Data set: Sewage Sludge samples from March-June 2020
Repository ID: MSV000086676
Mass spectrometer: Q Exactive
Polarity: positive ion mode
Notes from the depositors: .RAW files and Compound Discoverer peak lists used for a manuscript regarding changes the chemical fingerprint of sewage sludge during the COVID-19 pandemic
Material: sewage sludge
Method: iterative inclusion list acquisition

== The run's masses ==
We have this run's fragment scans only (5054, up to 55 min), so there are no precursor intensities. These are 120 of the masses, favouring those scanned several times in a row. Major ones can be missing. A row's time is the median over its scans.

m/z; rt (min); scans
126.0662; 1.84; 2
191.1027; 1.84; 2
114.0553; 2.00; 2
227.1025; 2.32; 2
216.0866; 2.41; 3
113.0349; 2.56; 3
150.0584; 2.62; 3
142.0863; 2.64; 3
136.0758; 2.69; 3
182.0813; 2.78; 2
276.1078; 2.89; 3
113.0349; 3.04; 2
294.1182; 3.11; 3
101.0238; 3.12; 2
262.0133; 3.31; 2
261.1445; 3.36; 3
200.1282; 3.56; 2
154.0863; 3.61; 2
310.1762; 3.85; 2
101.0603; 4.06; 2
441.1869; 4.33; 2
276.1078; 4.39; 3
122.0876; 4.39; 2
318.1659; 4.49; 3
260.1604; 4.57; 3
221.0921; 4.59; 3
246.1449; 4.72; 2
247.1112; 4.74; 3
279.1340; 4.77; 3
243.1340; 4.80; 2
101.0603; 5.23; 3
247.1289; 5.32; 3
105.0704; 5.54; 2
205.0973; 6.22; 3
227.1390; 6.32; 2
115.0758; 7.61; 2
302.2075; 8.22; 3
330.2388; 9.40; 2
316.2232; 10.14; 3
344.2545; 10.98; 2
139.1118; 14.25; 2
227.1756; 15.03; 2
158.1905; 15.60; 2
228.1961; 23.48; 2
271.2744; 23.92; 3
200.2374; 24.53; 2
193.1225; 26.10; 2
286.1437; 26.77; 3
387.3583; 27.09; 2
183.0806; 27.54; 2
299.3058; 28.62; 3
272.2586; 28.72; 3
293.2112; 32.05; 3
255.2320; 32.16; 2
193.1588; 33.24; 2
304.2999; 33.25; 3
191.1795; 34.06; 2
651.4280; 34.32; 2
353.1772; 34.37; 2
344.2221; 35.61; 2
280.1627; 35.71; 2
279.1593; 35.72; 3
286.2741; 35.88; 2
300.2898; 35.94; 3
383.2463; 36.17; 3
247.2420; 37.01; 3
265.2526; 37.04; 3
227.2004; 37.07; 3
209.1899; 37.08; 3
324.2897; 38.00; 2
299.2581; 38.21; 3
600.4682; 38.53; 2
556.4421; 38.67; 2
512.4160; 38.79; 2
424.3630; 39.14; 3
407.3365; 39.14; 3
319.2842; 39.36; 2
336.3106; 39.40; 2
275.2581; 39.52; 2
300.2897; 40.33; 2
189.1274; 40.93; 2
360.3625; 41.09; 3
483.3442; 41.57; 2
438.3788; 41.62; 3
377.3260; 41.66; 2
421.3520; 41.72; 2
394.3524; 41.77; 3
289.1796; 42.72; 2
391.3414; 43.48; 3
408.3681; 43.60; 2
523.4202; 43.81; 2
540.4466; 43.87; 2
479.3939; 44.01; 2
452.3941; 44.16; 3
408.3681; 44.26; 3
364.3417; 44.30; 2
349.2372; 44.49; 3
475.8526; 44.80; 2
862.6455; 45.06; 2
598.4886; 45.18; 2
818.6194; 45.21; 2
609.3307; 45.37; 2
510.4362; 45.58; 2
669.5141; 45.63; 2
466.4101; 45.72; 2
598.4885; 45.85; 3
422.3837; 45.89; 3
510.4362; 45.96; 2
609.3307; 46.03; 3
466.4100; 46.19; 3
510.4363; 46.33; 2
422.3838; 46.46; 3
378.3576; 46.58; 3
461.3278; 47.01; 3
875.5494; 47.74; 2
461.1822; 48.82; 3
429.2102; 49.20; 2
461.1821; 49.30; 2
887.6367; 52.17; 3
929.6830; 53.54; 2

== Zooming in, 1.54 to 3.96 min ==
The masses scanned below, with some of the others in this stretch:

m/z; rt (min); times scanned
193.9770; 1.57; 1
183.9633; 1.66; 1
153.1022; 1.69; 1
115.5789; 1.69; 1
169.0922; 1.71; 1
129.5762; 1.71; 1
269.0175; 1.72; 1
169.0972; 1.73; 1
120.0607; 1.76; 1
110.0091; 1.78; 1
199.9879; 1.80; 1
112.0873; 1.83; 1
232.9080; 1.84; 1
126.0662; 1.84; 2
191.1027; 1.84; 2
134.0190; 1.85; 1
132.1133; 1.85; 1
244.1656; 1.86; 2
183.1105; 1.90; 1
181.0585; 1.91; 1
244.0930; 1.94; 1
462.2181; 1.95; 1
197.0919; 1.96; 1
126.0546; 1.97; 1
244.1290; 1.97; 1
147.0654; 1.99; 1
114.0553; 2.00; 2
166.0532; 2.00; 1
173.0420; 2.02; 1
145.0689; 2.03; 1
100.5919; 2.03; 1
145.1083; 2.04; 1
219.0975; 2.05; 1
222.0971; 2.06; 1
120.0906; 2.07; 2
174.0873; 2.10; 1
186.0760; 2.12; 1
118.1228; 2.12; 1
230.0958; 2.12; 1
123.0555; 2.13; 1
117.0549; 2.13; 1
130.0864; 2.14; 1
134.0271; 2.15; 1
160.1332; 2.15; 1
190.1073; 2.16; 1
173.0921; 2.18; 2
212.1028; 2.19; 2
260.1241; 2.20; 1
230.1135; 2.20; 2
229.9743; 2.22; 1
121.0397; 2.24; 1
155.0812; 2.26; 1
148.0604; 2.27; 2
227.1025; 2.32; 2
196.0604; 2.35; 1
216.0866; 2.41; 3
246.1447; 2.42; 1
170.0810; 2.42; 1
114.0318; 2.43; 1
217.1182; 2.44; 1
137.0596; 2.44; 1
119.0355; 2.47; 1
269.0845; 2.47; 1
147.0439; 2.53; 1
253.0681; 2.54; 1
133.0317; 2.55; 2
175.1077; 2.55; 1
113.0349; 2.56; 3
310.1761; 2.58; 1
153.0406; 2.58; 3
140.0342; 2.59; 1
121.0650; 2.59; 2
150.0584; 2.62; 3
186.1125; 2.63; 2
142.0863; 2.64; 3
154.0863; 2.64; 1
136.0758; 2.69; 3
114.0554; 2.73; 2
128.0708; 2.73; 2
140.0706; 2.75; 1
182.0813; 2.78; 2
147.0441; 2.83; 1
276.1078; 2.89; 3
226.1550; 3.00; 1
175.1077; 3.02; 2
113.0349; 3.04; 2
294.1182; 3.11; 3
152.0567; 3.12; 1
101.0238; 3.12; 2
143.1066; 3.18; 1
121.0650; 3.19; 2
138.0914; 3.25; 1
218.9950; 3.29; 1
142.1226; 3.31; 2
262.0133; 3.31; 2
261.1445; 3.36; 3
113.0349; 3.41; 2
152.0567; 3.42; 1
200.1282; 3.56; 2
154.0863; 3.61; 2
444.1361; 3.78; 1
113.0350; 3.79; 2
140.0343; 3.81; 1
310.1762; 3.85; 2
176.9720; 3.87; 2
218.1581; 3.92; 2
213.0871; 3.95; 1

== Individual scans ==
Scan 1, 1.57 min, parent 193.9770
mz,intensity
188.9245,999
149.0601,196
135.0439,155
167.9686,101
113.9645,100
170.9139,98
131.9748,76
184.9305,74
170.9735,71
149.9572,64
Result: Reads as inorganic or metal-containing ion. Estimated probability 0.65.

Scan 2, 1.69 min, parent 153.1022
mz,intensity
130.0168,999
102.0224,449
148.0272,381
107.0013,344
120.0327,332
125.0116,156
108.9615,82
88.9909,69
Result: Best ion formula, uncertain: C8H13N2O+. Another ion of the same compound would help confirm this. Some main peaks are unassigned, so the spectrum may be mixed.

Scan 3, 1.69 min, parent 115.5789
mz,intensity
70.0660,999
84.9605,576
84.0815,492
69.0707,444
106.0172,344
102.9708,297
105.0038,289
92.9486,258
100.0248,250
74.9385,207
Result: Unknown.

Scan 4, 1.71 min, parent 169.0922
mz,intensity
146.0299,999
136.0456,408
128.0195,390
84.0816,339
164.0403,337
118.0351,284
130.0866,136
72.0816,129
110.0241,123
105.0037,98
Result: Unassigned.

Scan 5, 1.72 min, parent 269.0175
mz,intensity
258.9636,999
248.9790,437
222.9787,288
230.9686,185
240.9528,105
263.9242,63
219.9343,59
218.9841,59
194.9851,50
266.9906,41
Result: Reads as inorganic or metal-containing ion. Estimated probability 0.65.

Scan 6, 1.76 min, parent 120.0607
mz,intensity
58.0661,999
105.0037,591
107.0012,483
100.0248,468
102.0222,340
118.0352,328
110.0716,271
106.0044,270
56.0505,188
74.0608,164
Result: No annotation.

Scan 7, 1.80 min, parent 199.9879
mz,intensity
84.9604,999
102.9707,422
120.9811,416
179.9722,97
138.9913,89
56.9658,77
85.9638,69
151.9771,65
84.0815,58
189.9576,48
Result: Reads as inorganic or metal-containing ion. Estimated probability 0.65.

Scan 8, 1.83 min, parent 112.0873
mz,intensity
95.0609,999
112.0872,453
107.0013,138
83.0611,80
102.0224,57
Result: [M+H]+ of C5H9N3; best candidate, uncertain: Histamine, NCCc1c[nH]cn1. Estimated probability 0.65.
Annotated peaks: 112.0872: C5H10N3+ (precursor) | 95.0609: C5H7N2+ | 83.0611: C4H7N2+
Chance of each structure for C5H9N3 [M+H]+: Histamine, NCCc1c[nH]cn1: 65% | something else: 35%

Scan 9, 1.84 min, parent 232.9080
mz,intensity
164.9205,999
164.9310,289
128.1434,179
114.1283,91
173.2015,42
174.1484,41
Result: No annotation.

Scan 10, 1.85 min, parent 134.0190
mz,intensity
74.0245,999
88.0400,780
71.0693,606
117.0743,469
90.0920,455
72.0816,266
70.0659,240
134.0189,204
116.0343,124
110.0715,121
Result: Unassigned.

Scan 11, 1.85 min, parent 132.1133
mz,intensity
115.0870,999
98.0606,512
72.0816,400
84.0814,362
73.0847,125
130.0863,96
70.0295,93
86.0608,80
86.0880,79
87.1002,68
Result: [M+H]+ of C5H13N3O; best candidate, uncertain: N-carbamoylputrescine, NCCCCNC(N)=O. Estimated probability 0.65.
Annotated peaks: 115.0870: C5H11N2O+ | 86.0608: C4H8NO+ | 72.0816: C4H10N+ | 70.0295: C3H4NO+
Chance of each structure for C5H13N3O [M+H]+: N-carbamoylputrescine, NCCCCNC(N)=O: 65% | something else: 35%

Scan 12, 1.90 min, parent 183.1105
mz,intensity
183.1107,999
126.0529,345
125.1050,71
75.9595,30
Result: C7H16N2NaO2+; most likely C7H16N2O2 as [M+Na]+. No structure assigned. Estimated probability 0.78.
Annotated peaks: 183.1107: C7H16N2NaO2+ (precursor) | 126.0529: C4H9NNaO2+ | 125.1050: C5H14N2Na+
Chance of each structure for C7H16N2O2 [M+Na]+: 3-(ethylamino)-N-(2-hydroxyethyl)propanamide, CCNCCC(=O)NCCO: 22% | something else: 78%

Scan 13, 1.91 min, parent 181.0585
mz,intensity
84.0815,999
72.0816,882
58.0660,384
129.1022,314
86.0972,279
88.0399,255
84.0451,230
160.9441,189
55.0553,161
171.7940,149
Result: The ion is C6H10N2NaO3+. Another ion of the same compound would help confirm this. Estimated probability 0.92.
Annotated peaks: 88.0399: C3H6NO2+ | 84.0815: C5H10N+ | 84.0451: C4H6NO+ | 72.0816: C4H10N+ | 58.0660: C3H8N+ | 55.0553: C4H7+

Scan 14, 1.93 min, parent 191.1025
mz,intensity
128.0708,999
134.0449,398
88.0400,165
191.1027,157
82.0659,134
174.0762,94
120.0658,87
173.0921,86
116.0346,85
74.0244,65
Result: C7H15N2O4+; most likely C7H14N2O4 as [M+H]+. No structure assigned. Estimated probability 0.78.
Annotated peaks: 191.1027: C7H15N2O4+ (precursor) | 174.0762: C7H12NO4+ | 173.0921: C7H13N2O3+ | 134.0449: C4H8NO4+ | 128.0708: C6H10NO2+ | 120.0658: C4H10NO3+ | 116.0346: C4H6NO3+ | 88.0400: C3H6NO2+ | 82.0659: C5H8N+ | 74.0244: C2H4NO2+

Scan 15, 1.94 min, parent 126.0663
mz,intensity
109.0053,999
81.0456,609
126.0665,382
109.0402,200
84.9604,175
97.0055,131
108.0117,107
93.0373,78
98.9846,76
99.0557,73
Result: C5H8N3O+; most likely C5H7N3O as [M+H]+. No structure assigned.

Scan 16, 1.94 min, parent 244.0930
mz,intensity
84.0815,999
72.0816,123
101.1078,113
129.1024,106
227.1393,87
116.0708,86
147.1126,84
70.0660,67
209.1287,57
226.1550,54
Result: Best ion formula, uncertain: C9H14N3O5+. Another ion of the same compound would help confirm this. Estimated probability 0.84.
Annotated peaks: 129.1024: C6H13N2O+ | 116.0708: C5H10NO2+ | 84.0815: C5H10N+ | 72.0816: C4H10N+ | 70.0660: C4H8N+

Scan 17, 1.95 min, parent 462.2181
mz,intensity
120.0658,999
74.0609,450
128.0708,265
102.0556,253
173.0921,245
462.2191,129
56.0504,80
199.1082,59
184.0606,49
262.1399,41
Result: Small ions: 128.0708 C6H10NO2+, 120.0658 C4H10NO3+, 102.0556 C4H8NO2+.

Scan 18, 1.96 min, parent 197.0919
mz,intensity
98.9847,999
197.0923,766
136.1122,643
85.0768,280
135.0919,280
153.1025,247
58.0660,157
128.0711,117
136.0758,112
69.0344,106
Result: Best ion formula, uncertain: C9H13N2O3+. Another ion of the same compound would help confirm this.

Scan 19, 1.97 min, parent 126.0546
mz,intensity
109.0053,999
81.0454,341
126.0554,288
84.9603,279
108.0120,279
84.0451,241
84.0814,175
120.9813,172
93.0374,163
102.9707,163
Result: Best ion formula, uncertain: C6H8NO2+.

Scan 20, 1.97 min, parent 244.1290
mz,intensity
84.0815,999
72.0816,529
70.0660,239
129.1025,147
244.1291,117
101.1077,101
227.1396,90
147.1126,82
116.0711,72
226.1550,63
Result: Best ion formula, uncertain: C10H18N3O4+. Estimated probability 0.82.
Annotated peaks: 244.1291: C10H18N3O4+ (precursor) | 147.1126: C6H15N2O2+ | 129.1025: C6H13N2O+ | 116.0711: C5H10NO2+ | 101.1077: C5H13N2+ | 84.0815: C5H10N+ | 72.0816: C4H10N+ | 70.0660: C4H8N+

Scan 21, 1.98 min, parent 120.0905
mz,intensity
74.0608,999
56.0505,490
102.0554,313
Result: Small ions: 74.0608 C3H8NO+.

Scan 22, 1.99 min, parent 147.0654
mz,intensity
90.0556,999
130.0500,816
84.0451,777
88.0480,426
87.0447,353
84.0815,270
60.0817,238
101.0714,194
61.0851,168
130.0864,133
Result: Neutral losses: C2H4O2 to 87.0447. Small ions: 101.0714 C4H9N2O+, 90.0556 C3H8NO2+, 87.0447 C4H7O2+, 84.0815 C5H10N+, 84.0451 C4H6NO+.

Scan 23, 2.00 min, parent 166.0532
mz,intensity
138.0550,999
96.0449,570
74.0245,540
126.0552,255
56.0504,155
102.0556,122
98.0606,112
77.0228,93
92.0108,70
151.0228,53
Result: The ion is C5H12NO3S+. Estimated probability 0.94.
Annotated peaks: 102.0556: C4H8NO2+ | 98.0606: C5H8NO+ | 96.0449: C5H6NO+ | 77.0228: C2H5O3+ | 74.0245: C2H4NO2+ | 56.0504: C3H6N+

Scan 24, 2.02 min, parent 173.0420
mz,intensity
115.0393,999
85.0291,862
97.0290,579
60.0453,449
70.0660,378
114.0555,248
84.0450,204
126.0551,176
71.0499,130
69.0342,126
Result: Small ions: 71.0499 C4H7O+.

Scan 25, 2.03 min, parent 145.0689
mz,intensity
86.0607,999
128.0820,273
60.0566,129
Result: Best ion formula, uncertain: C6H10NO3+. What was isolated is the M+1 isotope of that ion. Estimated probability 0.82.

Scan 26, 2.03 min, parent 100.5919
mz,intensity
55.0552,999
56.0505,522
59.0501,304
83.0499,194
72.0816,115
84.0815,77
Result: Unassigned.

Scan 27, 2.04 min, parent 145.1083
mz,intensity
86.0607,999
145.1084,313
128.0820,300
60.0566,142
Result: [M+H]+ of C5H12N4O, probably 4-guanidinobutanamide, NC(=O)CCCN=C(N)N. Estimated probability 0.82.
Annotated peaks: 145.1084: C5H13N4O+ (precursor) | 128.0820: C5H10N3O+ | 86.0607: C4H8NO+
Chance of each structure for C5H12N4O [M+H]+: 4-guanidinobutanamide, NC(=O)CCCN=C(N)N: 82% | something else: 18%

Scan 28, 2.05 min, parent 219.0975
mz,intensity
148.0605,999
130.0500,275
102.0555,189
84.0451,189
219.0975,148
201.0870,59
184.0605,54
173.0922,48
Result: [M+H]+ of C8H14N2O5; probably Alanine glutamate, CC(N)C(=O)NC(CCC(=O)O)C(=O)O or a near isomer. Estimated probability 0.82.
Annotated peaks: 219.0975: C8H15N2O5+ (precursor) | 201.0870: C8H13N2O4+ | 184.0605: C8H10NO4+ | 173.0922: C7H13N2O3+ | 148.0605: C5H10NO4+ | 130.0500: C5H8NO3+ | 102.0555: C4H8NO2+ | 84.0451: C4H6NO+

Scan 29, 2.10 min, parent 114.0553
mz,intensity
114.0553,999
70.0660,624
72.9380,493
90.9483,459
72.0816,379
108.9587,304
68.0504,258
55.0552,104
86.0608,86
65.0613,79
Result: The ion is C5H8NO2+. Possibly formed in the source.

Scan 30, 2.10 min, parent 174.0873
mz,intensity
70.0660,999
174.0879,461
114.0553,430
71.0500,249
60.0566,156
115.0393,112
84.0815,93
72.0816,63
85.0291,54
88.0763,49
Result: [M+H]+ of C6H11N3O3; best candidate, uncertain: 2-oxoarginine, N=C(N)NCCCC(=O)C(=O)O. Estimated probability 0.67.
Annotated peaks: 174.0879: C6H12N3O3+ (precursor) | 115.0393: C5H7O3+ | 114.0553: C5H8NO2+ | 88.0763: C4H10NO+ | 85.0291: C4H5O2+ | 84.0815: C5H10N+ | 72.0816: C4H10N+ | 71.0500: C4H7O+ | 70.0660: C4H8N+
Chance of each structure for C6H11N3O3 [M+H]+: 2-oxoarginine, N=C(N)NCCCC(=O)C(=O)O: 67% | something else: 33%

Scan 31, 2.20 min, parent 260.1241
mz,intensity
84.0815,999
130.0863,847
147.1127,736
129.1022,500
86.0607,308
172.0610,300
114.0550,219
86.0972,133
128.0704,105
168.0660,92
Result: C10H18N3O5+; most likely C10H17N3O5 as [M+H]+. No structure assigned. Estimated probability 0.78.
Annotated peaks: 172.0610: C7H10NO4+ | 168.0660: C8H10NO3+ | 147.1127: C6H15N2O2+ | 130.0863: C6H12NO2+ | 129.1022: C6H13N2O+ | 128.0704: C6H10NO2+ | 114.0550: C5H8NO2+ | 86.0972: C5H12N+ | 86.0607: C4H8NO+ | 84.0815: C5H10N+

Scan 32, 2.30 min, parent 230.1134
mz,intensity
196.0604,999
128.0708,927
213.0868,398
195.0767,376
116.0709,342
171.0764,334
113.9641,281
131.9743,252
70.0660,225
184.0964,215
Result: C9H16N3O4+; most likely C9H15N3O4 as [M+H]+. No structure assigned. Estimated probability 0.94.
Annotated peaks: 195.0767: C9H11N2O3+ | 171.0764: C7H11N2O3+ | 128.0708: C6H10NO2+ | 116.0709: C5H10NO2+ | 70.0660: C4H8N+
Chance of each structure for C9H15N3O4 [M+H]+: asparagylproline, NC(=O)CC(N)C(=O)N1CCCC1C(=O)O: 36% | something else: 64%

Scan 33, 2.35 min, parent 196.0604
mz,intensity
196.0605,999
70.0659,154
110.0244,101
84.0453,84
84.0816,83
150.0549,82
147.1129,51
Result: The ion is C9H10NO4+. Possibly formed in the source.

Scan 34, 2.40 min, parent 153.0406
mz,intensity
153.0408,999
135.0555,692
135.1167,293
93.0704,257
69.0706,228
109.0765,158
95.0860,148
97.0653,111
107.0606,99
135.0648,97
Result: Best ion formula, uncertain: C5H5N4O2+. A better scan would help confirm this.

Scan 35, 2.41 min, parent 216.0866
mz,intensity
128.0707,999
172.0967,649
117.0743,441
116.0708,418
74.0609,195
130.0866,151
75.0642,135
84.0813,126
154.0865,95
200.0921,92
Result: C9H14NO5+; most likely C9H13NO5 as [M+H]+. No structure assigned. Estimated probability 0.88.
Annotated peaks: 172.0967: C8H14NO3+ | 154.0865: C8H12NO2+ | 130.0866: C6H12NO2+ | 128.0707: C6H10NO2+ | 116.0708: C5H10NO2+ | 84.0813: C5H10N+ | 74.0609: C3H8NO+

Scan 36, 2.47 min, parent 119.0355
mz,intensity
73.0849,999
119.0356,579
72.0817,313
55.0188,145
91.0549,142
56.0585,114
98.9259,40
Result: Neutral losses: CH2O2 + H2O to 55.0188.

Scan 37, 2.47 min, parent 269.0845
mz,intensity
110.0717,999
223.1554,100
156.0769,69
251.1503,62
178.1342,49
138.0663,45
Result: Small ions: 156.0769 C6H10N3O2+, 110.0717 C5H8N3+.

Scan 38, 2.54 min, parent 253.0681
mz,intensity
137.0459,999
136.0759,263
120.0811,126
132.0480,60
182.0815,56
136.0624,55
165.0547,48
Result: Small ions: 137.0459 C5H5N4O+, 136.0624 C5H6N5+.

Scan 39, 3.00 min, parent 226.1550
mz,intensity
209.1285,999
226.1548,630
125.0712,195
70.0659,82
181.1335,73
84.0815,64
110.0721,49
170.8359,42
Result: C11H20N3O2+; most likely C11H19N3O2 as [M+H]+. No structure assigned. Estimated probability 0.81.
Annotated peaks: 226.1548: C11H20N3O2+ (precursor) | 209.1285: C11H17N2O2+ | 181.1335: C10H17N2O+ | 125.0712: C6H9N2O+ | 110.0721: C5H8N3+ | 84.0815: C5H10N+ | 70.0659: C4H8N+

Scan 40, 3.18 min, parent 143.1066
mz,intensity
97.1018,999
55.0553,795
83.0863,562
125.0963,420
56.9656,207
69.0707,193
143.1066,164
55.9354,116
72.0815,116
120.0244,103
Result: Tentatively gamma-Octanolactone, CCCCC1CCC(=O)O1 or a related isomer (C8H14O2, [M+H]+). Estimated probability 0.66.
Annotated peaks: 143.1066: C8H15O2+ (precursor) | 125.0963: C8H13O+ | 97.1018: C7H13+ | 83.0863: C6H11+ | 69.0707: C5H9+ | 55.0553: C4H7+
Chance of each structure for C8H14O2 [M+H]+: gamma-Octanolactone, CCCCC1CCC(=O)O1: 49% | CCCC1CCCC(=O)O1: 17% | something else: 34%

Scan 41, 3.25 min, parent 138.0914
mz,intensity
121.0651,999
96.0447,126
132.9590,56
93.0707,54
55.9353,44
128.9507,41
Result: [M+H]+ of C8H11NO; best candidate, uncertain: Tyramine, NCCc1ccc(O)cc1. Estimated probability 0.59.
Annotated peaks: 121.0651: C8H9O+ | 96.0447: C5H6NO+ | 93.0707: C7H9+
Chance of each structure for C8H11NO [M+H]+: Tyramine, NCCc1ccc(O)cc1: 59% | m-Tyramine, NCCc1cccc(O)c1: 4% | something else: 37%

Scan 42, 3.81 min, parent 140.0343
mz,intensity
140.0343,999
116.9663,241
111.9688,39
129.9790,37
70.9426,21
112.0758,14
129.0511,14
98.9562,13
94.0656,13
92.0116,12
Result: Best ion formula, uncertain: C6H6NO3+.

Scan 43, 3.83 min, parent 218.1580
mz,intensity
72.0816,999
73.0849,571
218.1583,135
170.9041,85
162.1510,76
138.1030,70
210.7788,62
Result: Small ions: 72.0816 C4H10N+.

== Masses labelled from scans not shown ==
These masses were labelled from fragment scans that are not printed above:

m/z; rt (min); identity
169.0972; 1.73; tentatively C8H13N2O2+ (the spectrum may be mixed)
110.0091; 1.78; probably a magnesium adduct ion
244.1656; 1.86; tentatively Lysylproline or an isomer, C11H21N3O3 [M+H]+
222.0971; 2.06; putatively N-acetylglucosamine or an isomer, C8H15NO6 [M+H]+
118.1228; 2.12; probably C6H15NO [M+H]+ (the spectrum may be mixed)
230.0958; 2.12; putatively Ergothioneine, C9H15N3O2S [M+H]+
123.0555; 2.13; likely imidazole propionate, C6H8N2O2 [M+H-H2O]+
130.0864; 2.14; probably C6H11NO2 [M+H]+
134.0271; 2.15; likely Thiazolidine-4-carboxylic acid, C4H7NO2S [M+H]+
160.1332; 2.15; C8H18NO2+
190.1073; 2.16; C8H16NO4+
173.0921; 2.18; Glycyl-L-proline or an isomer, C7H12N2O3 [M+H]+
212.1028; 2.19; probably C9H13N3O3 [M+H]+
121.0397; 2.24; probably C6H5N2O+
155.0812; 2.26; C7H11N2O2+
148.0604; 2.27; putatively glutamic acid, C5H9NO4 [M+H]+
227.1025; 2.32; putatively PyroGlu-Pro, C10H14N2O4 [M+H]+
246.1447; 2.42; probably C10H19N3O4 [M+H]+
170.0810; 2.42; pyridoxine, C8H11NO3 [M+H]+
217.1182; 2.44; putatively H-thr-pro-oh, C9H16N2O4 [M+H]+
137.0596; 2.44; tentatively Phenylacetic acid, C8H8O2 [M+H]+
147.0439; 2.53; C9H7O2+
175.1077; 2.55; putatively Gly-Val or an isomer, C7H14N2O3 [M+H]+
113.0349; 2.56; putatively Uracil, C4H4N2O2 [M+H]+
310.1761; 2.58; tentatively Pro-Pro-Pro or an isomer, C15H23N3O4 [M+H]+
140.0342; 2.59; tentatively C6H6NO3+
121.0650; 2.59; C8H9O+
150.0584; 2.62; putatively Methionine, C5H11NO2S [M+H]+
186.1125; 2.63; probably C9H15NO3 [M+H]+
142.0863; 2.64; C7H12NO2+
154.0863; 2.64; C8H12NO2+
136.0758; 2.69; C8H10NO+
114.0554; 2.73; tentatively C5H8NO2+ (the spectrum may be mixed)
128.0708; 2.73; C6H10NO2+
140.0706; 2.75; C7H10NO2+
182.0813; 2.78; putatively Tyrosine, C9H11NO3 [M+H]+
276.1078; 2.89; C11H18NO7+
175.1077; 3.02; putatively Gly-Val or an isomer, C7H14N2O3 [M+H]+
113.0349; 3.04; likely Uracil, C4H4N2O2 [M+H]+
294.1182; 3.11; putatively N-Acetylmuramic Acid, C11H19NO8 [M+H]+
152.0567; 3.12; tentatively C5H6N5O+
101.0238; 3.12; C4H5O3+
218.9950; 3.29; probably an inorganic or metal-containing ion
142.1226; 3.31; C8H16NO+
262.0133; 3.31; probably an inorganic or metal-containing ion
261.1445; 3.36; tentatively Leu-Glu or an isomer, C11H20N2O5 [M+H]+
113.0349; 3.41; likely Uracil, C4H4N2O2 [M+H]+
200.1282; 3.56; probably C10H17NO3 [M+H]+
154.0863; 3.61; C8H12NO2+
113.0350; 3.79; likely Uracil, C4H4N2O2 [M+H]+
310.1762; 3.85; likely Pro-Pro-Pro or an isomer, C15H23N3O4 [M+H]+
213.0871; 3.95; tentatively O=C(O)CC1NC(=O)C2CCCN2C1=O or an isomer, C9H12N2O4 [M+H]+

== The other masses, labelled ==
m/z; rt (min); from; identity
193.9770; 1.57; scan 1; probably an inorganic or metal-containing ion
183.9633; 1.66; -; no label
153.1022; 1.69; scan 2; tentatively C8H13N2O+ (the spectrum may be mixed)
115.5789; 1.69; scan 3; no label
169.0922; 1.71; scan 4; no label
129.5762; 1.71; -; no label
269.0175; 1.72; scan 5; probably an inorganic or metal-containing ion
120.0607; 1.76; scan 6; no label
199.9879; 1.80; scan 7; probably an inorganic or metal-containing ion
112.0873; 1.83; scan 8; tentatively Histamine, C5H9N3 [M+H]+
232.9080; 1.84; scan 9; no label
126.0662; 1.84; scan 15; probably C5H7N3O [M+H]+
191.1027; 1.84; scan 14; probably C7H14N2O4 [M+H]+
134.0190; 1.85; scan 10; no label
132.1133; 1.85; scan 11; tentatively N-carbamoylputrescine, C5H13N3O [M+H]+
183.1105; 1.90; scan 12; probably C7H16N2O2 [M+Na]+
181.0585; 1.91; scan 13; probably C6H10N2NaO3+
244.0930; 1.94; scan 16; tentatively C9H14N3O5+
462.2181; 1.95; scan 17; no label
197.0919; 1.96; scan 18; tentatively C9H13N2O3+
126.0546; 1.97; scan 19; tentatively C6H8NO2+
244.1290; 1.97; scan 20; tentatively C10H18N3O4+
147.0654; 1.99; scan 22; no label
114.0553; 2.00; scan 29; probably C5H8NO2+
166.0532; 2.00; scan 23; C5H12NO3S+
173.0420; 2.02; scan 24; no label
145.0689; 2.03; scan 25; perhaps an isotope peak of C6H10NO3+
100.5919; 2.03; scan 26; no label
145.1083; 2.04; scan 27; likely 4-guanidinobutanamide, C5H12N4O [M+H]+
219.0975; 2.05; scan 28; likely Alanine glutamate or an isomer, C8H14N2O5 [M+H]+
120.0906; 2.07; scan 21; no label
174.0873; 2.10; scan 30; tentatively 2-oxoarginine, C6H11N3O3 [M+H]+
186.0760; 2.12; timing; probably [M+H-2H2O]+ of the molecule that gives 222.0971 (putatively N-acetylglucosamine or an isomer)
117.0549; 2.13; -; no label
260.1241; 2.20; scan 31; probably C10H17N3O5 [M+H]+
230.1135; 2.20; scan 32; probably C9H15N3O4 [M+H]+
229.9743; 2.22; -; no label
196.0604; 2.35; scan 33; probably C9H10NO4+
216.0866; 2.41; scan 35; probably C9H13NO5 [M+H]+
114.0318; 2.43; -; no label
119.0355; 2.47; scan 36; no label
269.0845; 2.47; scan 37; no label
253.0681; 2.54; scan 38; no label
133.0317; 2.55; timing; probably [M+H-NH3]+ of the molecule that gives 150.0584 (putatively Methionine)
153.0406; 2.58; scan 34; tentatively C5H5N4O2+
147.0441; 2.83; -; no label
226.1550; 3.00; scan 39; probably C11H19N3O2 [M+H]+
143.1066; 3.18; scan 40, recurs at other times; tentatively gamma-Octanolactone or an isomer, C8H14O2 [M+H]+ (perhaps background, or a peak's tail)
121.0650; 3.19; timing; probably [M+H-NH3]+ of the molecule that gives 138.0914 (tentatively Tyramine)
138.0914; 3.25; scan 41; tentatively Tyramine, C8H11NO [M+H]+
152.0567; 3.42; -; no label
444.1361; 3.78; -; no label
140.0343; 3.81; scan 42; tentatively C6H6NO3+
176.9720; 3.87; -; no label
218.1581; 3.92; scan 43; no label

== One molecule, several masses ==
- At 2.06 min, 2 masses probably come from one molecule, putatively N-acetylglucosamine or an isomer (C8H15NO6): 222.0971 [M+H]+ and 186.0760 [M+H-2H2O]+.
- At 2.62 min, 2 masses probably come from one molecule, putatively Methionine (C5H11NO2S): 150.0584 [M+H]+ and 133.0317 [M+H-NH3]+.
- At 3.25 min, 2 masses probably come from one molecule, tentatively Tyramine (C8H11NO): 138.0914 [M+H]+ and 121.0650 [M+H-NH3]+.